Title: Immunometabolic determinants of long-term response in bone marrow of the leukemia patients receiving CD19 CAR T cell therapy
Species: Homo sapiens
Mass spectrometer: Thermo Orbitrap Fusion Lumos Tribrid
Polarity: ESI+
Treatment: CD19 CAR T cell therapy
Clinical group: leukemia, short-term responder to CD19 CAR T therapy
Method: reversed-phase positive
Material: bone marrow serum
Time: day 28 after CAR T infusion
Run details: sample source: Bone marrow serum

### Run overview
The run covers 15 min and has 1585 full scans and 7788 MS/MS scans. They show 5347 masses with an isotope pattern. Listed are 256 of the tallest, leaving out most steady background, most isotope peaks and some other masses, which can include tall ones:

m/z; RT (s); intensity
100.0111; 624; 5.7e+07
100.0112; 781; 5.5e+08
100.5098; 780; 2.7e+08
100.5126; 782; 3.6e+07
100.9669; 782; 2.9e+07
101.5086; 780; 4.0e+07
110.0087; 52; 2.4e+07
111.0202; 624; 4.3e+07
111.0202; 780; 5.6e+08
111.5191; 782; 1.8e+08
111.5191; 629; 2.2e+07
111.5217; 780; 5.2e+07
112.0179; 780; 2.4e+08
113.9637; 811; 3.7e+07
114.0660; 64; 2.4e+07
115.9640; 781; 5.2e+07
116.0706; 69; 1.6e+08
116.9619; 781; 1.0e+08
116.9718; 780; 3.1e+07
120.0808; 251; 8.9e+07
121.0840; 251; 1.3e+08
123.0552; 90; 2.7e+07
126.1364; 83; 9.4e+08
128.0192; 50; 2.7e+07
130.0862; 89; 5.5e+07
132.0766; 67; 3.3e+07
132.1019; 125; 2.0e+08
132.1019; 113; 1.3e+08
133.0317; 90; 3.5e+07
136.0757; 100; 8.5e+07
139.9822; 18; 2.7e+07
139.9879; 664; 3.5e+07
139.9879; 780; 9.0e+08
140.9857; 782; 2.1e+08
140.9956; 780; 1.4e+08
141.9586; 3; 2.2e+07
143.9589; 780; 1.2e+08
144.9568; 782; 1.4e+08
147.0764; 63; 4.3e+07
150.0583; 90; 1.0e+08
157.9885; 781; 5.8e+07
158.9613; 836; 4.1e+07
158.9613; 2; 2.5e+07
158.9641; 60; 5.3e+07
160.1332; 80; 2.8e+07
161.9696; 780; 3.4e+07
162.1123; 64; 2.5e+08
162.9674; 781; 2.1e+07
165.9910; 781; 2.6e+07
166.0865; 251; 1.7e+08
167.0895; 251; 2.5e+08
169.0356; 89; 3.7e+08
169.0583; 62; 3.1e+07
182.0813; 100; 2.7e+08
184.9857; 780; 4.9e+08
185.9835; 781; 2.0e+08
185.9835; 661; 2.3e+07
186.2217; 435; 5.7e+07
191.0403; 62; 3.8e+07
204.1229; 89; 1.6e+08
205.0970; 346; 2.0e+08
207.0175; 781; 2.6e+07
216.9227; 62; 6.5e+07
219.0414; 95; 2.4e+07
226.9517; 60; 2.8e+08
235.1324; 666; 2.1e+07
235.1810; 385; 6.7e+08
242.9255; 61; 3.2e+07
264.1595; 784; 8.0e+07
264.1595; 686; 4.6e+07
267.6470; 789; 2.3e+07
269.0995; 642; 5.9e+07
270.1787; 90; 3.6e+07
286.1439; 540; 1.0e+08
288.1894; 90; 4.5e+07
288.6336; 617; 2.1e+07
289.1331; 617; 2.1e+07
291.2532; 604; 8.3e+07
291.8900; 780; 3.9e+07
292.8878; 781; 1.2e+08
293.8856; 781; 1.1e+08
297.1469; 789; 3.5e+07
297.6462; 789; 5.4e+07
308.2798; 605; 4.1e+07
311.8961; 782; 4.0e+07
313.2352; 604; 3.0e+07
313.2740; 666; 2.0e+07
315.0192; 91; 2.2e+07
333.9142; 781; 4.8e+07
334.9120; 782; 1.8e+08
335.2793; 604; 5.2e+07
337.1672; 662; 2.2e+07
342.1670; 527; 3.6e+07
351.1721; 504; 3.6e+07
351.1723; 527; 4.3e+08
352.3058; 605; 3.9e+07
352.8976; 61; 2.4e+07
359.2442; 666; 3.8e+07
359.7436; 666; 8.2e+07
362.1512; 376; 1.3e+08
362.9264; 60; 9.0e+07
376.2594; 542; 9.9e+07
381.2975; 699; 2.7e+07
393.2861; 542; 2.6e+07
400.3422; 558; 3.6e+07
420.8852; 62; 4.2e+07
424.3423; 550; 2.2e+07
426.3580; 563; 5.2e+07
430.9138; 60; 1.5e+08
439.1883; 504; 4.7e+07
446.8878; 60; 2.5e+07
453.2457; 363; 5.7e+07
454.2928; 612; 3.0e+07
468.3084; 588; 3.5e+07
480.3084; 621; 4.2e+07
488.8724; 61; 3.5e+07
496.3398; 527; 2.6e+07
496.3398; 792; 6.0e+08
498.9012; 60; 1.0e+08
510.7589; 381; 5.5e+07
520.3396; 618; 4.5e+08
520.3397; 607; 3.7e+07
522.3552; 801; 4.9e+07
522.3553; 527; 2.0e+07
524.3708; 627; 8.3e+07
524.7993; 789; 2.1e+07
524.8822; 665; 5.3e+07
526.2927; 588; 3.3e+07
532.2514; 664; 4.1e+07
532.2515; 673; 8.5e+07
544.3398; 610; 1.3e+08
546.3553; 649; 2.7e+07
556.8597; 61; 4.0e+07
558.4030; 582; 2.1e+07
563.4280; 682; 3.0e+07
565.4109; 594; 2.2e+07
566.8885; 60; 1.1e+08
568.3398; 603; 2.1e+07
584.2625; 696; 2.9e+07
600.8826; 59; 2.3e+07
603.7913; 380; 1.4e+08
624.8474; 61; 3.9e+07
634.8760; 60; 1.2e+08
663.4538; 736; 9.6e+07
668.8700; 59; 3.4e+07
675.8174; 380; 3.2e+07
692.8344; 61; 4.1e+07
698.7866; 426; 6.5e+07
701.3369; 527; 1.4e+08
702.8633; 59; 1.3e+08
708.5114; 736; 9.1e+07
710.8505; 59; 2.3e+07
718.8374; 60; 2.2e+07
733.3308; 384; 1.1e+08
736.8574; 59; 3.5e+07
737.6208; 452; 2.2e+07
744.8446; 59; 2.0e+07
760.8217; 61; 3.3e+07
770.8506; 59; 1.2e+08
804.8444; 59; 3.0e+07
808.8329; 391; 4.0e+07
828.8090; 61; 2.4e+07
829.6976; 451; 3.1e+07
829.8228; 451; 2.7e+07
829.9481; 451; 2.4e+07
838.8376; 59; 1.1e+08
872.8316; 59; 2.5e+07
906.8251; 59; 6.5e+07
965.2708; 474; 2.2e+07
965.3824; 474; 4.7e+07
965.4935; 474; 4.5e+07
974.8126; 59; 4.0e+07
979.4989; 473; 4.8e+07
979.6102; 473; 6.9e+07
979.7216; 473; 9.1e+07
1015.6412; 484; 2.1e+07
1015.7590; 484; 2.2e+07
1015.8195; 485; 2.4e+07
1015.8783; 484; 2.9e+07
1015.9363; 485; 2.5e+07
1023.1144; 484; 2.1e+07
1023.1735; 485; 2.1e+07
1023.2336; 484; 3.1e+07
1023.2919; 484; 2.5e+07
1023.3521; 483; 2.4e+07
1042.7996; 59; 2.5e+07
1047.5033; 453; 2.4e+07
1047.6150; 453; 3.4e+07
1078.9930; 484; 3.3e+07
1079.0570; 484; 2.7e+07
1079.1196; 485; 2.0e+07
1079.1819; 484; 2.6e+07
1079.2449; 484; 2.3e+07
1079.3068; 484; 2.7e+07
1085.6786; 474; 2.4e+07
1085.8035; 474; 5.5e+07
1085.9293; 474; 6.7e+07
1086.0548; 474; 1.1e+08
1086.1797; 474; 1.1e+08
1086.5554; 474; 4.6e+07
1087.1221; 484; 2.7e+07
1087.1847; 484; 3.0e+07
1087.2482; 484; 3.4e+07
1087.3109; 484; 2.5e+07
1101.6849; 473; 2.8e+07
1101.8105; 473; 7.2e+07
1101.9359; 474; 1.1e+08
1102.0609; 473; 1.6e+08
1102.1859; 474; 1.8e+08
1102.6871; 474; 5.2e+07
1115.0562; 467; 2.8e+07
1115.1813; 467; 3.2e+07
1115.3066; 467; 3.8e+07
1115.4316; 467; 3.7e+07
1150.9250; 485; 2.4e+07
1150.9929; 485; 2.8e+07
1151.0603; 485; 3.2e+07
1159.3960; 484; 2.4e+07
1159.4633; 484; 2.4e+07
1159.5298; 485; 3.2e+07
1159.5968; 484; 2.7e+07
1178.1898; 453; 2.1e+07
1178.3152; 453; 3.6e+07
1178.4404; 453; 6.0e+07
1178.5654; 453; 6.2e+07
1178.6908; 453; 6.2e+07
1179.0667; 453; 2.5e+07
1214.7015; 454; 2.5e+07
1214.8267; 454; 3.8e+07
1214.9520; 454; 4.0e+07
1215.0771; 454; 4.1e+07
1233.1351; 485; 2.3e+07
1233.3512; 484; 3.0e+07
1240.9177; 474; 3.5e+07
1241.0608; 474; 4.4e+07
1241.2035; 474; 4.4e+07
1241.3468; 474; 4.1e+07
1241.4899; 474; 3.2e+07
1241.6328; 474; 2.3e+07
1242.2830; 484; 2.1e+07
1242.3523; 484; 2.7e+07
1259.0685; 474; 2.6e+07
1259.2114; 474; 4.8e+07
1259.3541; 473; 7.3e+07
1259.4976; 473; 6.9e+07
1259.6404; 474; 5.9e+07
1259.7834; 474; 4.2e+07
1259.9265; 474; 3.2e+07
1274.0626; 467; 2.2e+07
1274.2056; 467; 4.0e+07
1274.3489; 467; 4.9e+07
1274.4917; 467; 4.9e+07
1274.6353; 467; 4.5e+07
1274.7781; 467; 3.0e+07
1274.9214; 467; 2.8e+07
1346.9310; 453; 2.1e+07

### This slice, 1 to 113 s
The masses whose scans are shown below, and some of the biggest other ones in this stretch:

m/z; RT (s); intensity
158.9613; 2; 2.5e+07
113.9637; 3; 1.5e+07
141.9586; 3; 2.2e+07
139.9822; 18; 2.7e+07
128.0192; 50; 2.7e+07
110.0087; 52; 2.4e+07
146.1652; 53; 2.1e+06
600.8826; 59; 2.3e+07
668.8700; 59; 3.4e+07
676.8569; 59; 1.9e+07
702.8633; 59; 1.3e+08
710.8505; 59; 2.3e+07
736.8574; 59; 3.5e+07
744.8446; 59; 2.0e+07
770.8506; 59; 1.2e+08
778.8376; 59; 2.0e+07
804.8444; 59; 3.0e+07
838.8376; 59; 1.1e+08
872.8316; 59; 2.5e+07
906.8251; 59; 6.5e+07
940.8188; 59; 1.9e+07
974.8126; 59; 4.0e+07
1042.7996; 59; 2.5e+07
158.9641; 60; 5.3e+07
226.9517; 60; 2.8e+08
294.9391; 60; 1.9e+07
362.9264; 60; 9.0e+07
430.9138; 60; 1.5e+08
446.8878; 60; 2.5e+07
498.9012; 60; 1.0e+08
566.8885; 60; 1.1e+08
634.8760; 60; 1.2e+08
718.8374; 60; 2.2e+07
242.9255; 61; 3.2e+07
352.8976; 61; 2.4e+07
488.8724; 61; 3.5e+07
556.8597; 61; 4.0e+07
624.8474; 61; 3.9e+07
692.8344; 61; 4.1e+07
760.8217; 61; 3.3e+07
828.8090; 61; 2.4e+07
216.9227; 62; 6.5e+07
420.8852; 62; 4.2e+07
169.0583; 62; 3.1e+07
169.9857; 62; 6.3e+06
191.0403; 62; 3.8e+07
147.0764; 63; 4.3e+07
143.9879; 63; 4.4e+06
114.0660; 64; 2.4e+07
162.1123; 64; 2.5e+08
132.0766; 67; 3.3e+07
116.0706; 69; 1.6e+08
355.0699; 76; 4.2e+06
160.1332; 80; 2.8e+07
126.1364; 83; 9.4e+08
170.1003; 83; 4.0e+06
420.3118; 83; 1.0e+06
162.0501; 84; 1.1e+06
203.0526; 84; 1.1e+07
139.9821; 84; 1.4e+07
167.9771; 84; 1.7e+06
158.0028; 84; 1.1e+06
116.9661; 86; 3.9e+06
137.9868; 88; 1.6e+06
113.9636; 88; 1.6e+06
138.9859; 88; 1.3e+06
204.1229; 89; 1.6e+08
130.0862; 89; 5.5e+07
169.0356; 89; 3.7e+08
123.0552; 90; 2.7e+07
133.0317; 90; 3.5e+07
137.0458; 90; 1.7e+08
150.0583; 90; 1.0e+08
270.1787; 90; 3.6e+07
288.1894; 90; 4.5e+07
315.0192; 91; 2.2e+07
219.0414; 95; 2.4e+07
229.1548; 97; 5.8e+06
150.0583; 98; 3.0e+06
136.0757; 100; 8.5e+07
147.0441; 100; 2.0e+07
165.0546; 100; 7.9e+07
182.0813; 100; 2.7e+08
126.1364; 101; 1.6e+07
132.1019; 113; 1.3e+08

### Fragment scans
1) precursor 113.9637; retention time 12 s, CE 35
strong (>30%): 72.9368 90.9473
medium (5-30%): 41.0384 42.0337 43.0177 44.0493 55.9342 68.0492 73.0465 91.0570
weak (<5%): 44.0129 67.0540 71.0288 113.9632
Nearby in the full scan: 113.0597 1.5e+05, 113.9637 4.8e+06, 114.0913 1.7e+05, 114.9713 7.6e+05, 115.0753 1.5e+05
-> Reads as iron adduct ion (FeC2H4NO+). A better scan would help confirm this.

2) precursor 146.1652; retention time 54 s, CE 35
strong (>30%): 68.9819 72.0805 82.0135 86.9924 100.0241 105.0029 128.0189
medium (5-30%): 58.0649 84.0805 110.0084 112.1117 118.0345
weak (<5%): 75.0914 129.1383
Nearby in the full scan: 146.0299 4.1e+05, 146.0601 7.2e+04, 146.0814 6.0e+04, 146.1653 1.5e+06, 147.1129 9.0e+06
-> [M+H]+ of C7H19N3, probably spermidine, NCCCCNCCCN. Much of the strong signal is not assigned to this ion.

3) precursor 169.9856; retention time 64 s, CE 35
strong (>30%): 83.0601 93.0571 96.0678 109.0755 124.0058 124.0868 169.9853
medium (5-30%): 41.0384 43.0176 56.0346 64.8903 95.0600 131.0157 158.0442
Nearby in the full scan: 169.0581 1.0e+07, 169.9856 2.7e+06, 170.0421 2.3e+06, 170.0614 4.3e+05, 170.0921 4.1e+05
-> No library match. No formula scored well. The spectrum may be mixed.

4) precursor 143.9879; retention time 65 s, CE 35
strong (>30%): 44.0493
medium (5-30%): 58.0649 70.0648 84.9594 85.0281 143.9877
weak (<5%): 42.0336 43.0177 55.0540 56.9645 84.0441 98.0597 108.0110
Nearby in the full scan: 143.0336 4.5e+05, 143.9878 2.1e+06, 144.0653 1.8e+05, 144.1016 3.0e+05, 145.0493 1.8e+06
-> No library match. No formula scored well.

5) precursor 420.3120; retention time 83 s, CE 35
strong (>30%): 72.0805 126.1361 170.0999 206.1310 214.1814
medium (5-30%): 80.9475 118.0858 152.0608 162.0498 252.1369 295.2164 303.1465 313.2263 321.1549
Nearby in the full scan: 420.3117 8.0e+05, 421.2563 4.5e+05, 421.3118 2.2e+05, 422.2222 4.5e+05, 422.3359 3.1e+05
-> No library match. No formula scored well. Fragments with one fitting formula: 118.0858 C5H12NO2+, 72.0805 C4H10N+.

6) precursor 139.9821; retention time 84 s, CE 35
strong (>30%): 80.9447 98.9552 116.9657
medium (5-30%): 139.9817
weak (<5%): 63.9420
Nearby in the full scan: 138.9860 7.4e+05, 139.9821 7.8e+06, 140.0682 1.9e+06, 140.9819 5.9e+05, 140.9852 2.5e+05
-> Reads as inorganic or metal-containing ion.

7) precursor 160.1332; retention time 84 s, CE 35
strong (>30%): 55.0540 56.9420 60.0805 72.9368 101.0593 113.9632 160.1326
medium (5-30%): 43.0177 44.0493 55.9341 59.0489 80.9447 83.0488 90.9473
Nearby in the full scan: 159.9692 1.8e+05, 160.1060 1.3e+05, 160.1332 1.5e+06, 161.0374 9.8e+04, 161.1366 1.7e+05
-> Composition C8H18NO2+; not identified further. Much of the strong signal is not assigned to this ion.

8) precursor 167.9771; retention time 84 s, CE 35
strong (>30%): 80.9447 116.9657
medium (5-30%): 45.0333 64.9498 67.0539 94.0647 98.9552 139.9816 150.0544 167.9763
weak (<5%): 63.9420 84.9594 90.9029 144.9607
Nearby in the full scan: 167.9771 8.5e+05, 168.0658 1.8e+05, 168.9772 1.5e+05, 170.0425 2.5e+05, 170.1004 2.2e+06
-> Reads as inorganic or metal-containing ion.

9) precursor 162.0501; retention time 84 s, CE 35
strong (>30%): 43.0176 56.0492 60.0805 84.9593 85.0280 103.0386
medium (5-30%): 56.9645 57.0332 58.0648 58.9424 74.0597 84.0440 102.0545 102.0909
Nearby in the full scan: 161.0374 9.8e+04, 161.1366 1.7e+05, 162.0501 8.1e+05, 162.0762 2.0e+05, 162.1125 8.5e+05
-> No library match. No formula scored well. Fragments with one fitting formula: 103.0386 C4H7O3+, 85.0280 C4H5O2+, 84.0440 C4H6NO+. Possible markers: 85.0280 (the acylcarnitine marker). The spectrum may be mixed.

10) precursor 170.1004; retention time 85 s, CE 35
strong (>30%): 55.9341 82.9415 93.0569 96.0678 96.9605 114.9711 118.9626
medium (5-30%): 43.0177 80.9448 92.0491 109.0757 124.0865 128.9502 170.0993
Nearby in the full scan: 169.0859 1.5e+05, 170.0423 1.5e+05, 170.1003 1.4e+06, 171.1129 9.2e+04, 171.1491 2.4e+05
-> Best ion formula, uncertain: C8H13N2O2+. The selected precursor is its M+1 isotope peak.

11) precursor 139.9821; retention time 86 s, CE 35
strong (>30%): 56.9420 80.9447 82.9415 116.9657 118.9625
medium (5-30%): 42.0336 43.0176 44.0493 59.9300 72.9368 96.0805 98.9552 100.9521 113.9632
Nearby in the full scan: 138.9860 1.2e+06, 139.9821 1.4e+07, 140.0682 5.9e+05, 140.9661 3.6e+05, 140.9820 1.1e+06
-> Reads as inorganic or metal-containing ion.

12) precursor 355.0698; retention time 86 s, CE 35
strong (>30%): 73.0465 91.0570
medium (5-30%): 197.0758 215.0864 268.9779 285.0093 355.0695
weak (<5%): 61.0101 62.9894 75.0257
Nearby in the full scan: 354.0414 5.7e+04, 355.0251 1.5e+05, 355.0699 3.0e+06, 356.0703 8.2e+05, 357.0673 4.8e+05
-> Reads as siloxane background ion.

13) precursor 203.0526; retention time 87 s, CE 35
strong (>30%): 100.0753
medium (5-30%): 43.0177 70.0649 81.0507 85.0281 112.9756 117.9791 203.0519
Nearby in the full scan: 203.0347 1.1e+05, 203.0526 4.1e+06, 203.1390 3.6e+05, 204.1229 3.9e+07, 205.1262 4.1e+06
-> Best ion formula, uncertain: C6H12NaO6+. A better scan would help confirm this. Much of the strong signal is not assigned to this ion.

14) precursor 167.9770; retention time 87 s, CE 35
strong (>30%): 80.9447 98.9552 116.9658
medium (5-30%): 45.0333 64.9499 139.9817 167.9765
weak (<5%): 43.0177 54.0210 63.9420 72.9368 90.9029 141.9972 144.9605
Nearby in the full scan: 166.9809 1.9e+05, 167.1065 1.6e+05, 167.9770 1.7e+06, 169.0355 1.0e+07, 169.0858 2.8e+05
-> Reads as inorganic or metal-containing ion.

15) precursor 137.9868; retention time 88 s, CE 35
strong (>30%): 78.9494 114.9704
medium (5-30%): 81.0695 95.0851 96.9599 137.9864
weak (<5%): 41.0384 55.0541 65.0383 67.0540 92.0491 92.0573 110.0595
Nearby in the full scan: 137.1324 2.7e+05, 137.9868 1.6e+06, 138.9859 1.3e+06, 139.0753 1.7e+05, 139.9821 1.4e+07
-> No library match. No formula scored well.

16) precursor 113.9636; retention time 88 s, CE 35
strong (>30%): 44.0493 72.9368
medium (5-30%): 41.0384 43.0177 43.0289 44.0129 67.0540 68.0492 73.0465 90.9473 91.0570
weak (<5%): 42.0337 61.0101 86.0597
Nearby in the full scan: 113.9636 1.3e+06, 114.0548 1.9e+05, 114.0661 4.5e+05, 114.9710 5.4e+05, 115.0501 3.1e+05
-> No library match. No formula scored well.

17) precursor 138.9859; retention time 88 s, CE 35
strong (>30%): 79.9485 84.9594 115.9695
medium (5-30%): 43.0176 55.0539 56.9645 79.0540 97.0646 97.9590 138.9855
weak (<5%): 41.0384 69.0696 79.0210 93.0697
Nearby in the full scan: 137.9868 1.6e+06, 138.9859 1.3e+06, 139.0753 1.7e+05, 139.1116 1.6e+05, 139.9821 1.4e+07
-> Reads as inorganic or metal-containing ion.

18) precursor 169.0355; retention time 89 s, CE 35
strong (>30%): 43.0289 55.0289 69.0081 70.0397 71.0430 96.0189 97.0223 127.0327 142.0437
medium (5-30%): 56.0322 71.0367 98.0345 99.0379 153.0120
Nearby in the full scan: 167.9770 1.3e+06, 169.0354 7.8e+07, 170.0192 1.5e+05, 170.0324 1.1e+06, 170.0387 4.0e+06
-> [M+H]+ of C5H4N4O3; best candidate, uncertain: Uric acid, O=c1[nH]c(=O)c2[nH]c(O)nc2[nH]1.
Assigned peaks:
  55.0289: C2H3N2+
  69.0081: C2HN2O+
  96.0189: C3H2N3O+
  98.0345: C3H4N3O+
Structure candidates for C5H4N4O3 [M+H]+, most likely first:
  0.63 Uric acid, O=c1[nH]c(=O)c2[nH]c(O)nc2[nH]1
  0.09 2,4-dihydro-1H-pyrazolo[4,3-d]pyrimidine-3,5,7-trione, O=c1[nH]c(=O)c2[nH][nH]c(=O)c2[nH]1
  0.28 other

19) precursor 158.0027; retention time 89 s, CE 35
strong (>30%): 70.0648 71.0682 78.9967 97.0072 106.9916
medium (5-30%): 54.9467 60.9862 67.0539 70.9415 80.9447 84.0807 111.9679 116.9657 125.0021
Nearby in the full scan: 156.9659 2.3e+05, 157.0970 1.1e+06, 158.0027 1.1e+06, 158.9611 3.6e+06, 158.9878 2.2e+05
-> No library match. No formula scored well.

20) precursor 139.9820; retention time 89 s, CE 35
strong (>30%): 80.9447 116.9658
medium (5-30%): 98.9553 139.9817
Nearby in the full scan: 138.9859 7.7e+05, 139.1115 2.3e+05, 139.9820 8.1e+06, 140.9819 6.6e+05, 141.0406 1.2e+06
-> Reads as inorganic or metal-containing ion.

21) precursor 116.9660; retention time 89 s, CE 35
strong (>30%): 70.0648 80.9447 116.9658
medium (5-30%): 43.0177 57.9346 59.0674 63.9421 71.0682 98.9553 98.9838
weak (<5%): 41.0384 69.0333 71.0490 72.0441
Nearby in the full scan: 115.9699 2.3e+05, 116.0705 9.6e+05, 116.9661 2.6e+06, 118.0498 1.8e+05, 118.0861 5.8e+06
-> Reads as inorganic or metal-containing ion. A better scan would help confirm this.

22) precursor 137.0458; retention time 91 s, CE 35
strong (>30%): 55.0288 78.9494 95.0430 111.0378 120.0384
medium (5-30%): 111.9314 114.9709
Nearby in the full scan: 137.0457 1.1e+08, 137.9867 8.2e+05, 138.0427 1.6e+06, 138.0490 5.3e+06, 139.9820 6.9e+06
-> Composition C5H5N4O+; not identified further. A better scan would help confirm this. Much of the strong signal is not assigned to this ion.

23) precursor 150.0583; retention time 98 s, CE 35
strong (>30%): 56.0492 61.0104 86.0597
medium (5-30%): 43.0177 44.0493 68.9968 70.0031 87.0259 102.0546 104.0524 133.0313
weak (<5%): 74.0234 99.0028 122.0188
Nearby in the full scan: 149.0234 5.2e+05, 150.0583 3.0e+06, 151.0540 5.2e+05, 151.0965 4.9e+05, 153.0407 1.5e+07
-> C5H11NO2S, [M+H]+: Methionine or an isomer (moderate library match). CSCCC(N)C(=O)O.
Assigned peaks:
  44.0493: C2H6N+
  56.0492: C3H6N+
  61.0104: C2H5S+
  74.0234: C2H4NO2+
  87.0259: C4H7S+
  102.0546: C4H8NO2+
  104.0524: C4H10NS+
  133.0313: C5H9O2S+

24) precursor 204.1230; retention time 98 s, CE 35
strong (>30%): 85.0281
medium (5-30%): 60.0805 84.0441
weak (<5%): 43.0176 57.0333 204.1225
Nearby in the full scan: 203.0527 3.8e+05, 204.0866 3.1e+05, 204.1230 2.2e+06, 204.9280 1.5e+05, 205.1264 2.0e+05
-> Composition C9H18NO4+; not identified further.
Assigned peaks:
  60.0805: C3H10N+
  84.0441: C4H6NO+
  85.0281: C4H5O2+
  204.1225: C9H18NO4+ (precursor)

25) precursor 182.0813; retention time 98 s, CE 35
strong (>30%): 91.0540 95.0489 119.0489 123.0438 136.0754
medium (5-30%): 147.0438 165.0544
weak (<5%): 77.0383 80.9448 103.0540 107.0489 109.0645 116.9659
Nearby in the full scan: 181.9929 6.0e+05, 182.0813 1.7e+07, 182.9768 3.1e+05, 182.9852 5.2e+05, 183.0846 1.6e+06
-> Tyrosine, C9H11NO3, [M+H]+, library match (level 2). SMILES NC(Cc1ccc(O)cc1)C(=O)O No standard was run, so an isomer is possible.
Assigned peaks:
  77.0383: C6H5+ phenyl
  91.0540: C7H7+ benzyl/tropylium
  95.0489: C6H7O+
  103.0540: C8H7+
  107.0489: C7H7O+ hydroxybenzyl
  109.0645: C7H9O+
  119.0489: C8H7O+
  123.0438: C7H7O2+
  136.0754: C8H10NO+ tyrosine immonium
  147.0438: C9H7O2+
  165.0544: C9H9O3+

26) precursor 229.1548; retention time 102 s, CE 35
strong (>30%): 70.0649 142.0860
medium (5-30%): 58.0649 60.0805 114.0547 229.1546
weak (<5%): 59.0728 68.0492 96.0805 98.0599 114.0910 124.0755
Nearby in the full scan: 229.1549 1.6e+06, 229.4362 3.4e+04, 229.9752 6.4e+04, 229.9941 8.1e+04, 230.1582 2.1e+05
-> Composition C11H21N2O3+; not identified further.
Assigned peaks:
  58.0649: C3H8N+
  60.0805: C3H10N+
  70.0649: C4H8N+
  96.0805: C6H10N+
  114.0547: C5H8NO2+
  142.0860: C7H12NO2+
  229.1546: C11H21N2O3+ (precursor)

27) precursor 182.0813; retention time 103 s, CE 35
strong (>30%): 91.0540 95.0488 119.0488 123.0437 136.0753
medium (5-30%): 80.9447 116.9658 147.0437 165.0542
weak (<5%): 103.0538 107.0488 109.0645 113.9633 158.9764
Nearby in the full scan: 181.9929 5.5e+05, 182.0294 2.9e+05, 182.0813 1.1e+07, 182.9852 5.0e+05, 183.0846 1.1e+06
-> Tyrosine, C9H11NO3, [M+H]+, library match (level 2). SMILES NC(Cc1ccc(O)cc1)C(=O)O.
Assigned peaks:
  91.0540: C7H7+ benzyl/tropylium
  95.0488: C6H7O+
  103.0538: C8H7+
  107.0488: C7H7O+ hydroxybenzyl
  109.0645: C7H9O+
  119.0488: C8H7O+
  123.0437: C7H7O2+
  136.0753: C8H10NO+ tyrosine immonium
  147.0437: C9H7O2+
  165.0542: C9H9O3+

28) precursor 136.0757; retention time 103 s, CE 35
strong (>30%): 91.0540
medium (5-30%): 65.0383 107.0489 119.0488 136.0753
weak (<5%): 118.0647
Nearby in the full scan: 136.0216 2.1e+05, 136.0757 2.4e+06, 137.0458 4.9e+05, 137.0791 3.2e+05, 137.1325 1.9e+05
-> Comes out with scan 25, which has this ion among its fragments, so it may be a piece formed before the scan. From this scan alone: Composition C8H10NO+; not identified further. Class: Phenols. Possibly formed in the source.
Assigned peaks:
  65.0383: C5H5+
  91.0540: C7H7+
  107.0489: C7H7O+
  119.0488: C8H7O+
  136.0753: C8H10NO+ (precursor)

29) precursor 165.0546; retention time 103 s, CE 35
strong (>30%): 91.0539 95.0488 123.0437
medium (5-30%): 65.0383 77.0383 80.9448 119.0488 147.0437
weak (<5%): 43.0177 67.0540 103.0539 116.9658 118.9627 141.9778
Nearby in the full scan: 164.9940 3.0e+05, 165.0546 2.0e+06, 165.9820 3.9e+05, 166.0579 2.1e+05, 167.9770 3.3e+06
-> Elutes with scan 25, and the two masses fit one molecule, C9H11NO3, as [M+H]+ there and [M+H-NH3]+ here. So this ion is probably C9H9O3+.
Assigned peaks:
  43.0177: C2H3O+
  65.0383: C5H5+
  67.0540: C5H7+
  77.0383: C6H5+
  91.0539: C7H7+
  95.0488: C6H7O+
  103.0539: C8H7+
  119.0488: C8H7O+
  123.0437: C7H7O2+
  147.0437: C9H7O2+

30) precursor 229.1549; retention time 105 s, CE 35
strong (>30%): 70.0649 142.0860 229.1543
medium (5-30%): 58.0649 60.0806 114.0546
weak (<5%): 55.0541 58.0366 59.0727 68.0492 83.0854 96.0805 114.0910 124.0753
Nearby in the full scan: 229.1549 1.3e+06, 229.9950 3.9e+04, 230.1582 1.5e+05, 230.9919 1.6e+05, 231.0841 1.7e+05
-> Composition C11H21N2O3+; not identified further. Class: Carboxylic acids and derivatives.
Assigned peaks:
  58.0649: C3H8N+
  60.0806: C3H10N+
  70.0649: C4H8N+
  114.0546: C5H8NO2+
  142.0860: C7H12NO2+
  229.1543: C11H21N2O3+ (precursor)

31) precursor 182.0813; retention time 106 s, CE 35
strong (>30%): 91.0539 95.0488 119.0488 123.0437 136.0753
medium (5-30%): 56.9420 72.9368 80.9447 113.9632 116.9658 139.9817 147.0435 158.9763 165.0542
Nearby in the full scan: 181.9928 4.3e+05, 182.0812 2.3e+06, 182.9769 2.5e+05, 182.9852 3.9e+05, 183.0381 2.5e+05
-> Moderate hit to Tyrosine, NC(Cc1ccc(O)cc1)C(=O)O; C9H11NO3 as [M+H]+. The formula is firmer than the structure.
Assigned peaks:
  91.0539: C7H7+
  95.0488: C6H7O+
  119.0488: C8H7O+
  123.0437: C7H7O2+
  136.0753: C8H10NO+
  147.0435: C9H7O2+
  165.0542: C9H9O3+

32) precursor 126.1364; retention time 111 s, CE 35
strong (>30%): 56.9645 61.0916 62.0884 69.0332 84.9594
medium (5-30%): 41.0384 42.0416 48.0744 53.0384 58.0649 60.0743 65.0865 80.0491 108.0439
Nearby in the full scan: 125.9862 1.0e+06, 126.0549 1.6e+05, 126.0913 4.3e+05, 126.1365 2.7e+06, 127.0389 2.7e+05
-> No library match. No formula scored well.

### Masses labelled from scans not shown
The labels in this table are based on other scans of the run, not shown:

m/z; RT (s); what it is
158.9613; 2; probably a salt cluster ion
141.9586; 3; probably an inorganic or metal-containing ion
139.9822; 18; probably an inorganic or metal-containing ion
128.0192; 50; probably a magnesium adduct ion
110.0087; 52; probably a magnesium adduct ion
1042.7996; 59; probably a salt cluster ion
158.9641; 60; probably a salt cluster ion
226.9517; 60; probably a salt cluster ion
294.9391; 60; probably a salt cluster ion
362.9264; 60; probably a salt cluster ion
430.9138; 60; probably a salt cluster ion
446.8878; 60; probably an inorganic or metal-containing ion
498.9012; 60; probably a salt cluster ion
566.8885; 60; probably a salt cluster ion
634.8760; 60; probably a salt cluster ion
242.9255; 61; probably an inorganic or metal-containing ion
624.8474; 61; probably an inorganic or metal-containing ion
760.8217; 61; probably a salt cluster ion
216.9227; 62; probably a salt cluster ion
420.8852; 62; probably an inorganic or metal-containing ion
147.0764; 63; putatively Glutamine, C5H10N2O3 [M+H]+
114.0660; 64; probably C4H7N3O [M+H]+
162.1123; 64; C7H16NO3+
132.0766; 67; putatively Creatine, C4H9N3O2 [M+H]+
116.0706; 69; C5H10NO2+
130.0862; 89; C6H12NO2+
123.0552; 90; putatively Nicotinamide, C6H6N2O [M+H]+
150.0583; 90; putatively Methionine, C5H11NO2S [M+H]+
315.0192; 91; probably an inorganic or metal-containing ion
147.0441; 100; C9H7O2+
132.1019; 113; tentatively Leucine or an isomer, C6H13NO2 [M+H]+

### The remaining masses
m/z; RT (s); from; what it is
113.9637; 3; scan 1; probably an iron adduct ion
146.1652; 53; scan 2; likely spermidine, C7H19N3 [M+H]+ (the spectrum may be mixed)
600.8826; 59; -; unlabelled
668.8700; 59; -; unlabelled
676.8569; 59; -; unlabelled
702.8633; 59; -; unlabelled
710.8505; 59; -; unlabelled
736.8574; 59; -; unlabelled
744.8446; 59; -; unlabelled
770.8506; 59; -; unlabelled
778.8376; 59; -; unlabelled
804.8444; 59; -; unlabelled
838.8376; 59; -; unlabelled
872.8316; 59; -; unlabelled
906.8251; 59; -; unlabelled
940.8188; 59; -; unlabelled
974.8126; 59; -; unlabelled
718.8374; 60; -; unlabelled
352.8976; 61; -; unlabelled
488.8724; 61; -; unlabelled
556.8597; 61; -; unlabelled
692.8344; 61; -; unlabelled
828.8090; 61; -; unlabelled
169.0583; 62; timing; probably [M+Na]+ of the molecule that gives 147.0764 (putatively Glutamine)
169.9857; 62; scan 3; unlabelled
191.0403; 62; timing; probably [M+2Na-H]+ of the molecule that gives 147.0764 (putatively Glutamine)
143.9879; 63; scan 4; unlabelled
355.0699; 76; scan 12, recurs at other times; probably a siloxane background ion (perhaps background, or a peak's tail)
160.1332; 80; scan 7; probably C8H18NO2+ (the spectrum may be mixed)
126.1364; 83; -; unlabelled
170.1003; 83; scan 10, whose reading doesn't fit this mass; unlabelled
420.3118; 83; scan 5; unlabelled
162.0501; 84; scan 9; unlabelled
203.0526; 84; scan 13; tentatively C6H12NaO6+ (the spectrum may be mixed)
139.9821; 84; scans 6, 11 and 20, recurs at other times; probably an inorganic or metal-containing ion (perhaps background, or a peak's tail)
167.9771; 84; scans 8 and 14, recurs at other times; probably an inorganic or metal-containing ion (perhaps background, or a peak's tail)
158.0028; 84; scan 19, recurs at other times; unlabelled (perhaps background, or a peak's tail)
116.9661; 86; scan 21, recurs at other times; probably an inorganic or metal-containing ion (perhaps background, or a peak's tail)
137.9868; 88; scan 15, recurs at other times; unlabelled (perhaps background, or a peak's tail)
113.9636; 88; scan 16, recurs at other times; unlabelled (perhaps background, or a peak's tail)
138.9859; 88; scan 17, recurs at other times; probably an inorganic or metal-containing ion (perhaps background, or a peak's tail)
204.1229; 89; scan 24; C9H18NO4+
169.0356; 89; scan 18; tentatively Uric acid, C5H4N4O3 [M+H]+
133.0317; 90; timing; probably [M+H-NH3]+ of the molecule that gives 150.0583 (putatively Methionine)
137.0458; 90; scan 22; probably C5H5N4O+ (the spectrum may be mixed)
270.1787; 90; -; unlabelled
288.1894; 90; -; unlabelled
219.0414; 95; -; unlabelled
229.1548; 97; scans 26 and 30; C11H21N2O3+
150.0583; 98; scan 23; tentatively Methionine or an isomer, C5H11NO2S [M+H]+
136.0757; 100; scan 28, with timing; C8H10NO+, probably an in-source fragment of the molecule that gives 182.0813 (putatively Tyrosine)
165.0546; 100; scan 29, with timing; probably [M+H-NH3]+ of the molecule that gives 182.0813 (putatively Tyrosine)
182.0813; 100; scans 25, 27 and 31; putatively Tyrosine, C9H11NO3 [M+H]+
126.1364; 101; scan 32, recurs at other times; unlabelled (perhaps background, or a peak's tail)

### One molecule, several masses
- At 63 s, 3 masses probably come from one molecule, putatively Glutamine (C5H10N2O3): 147.0764 [M+H]+, 169.0583 [M+Na]+ and 191.0403 [M+2Na-H]+.
- At 90 s, 2 masses probably come from one molecule, putatively Methionine (C5H11NO2S): 150.0583 [M+H]+ and 133.0317 [M+H-NH3]+.
- At 100 s, 3 masses probably come from one molecule, putatively Tyrosine (C9H11NO3): 182.0813 [M+H]+, 165.0546 [M+H-NH3]+ and 136.0757 fragment.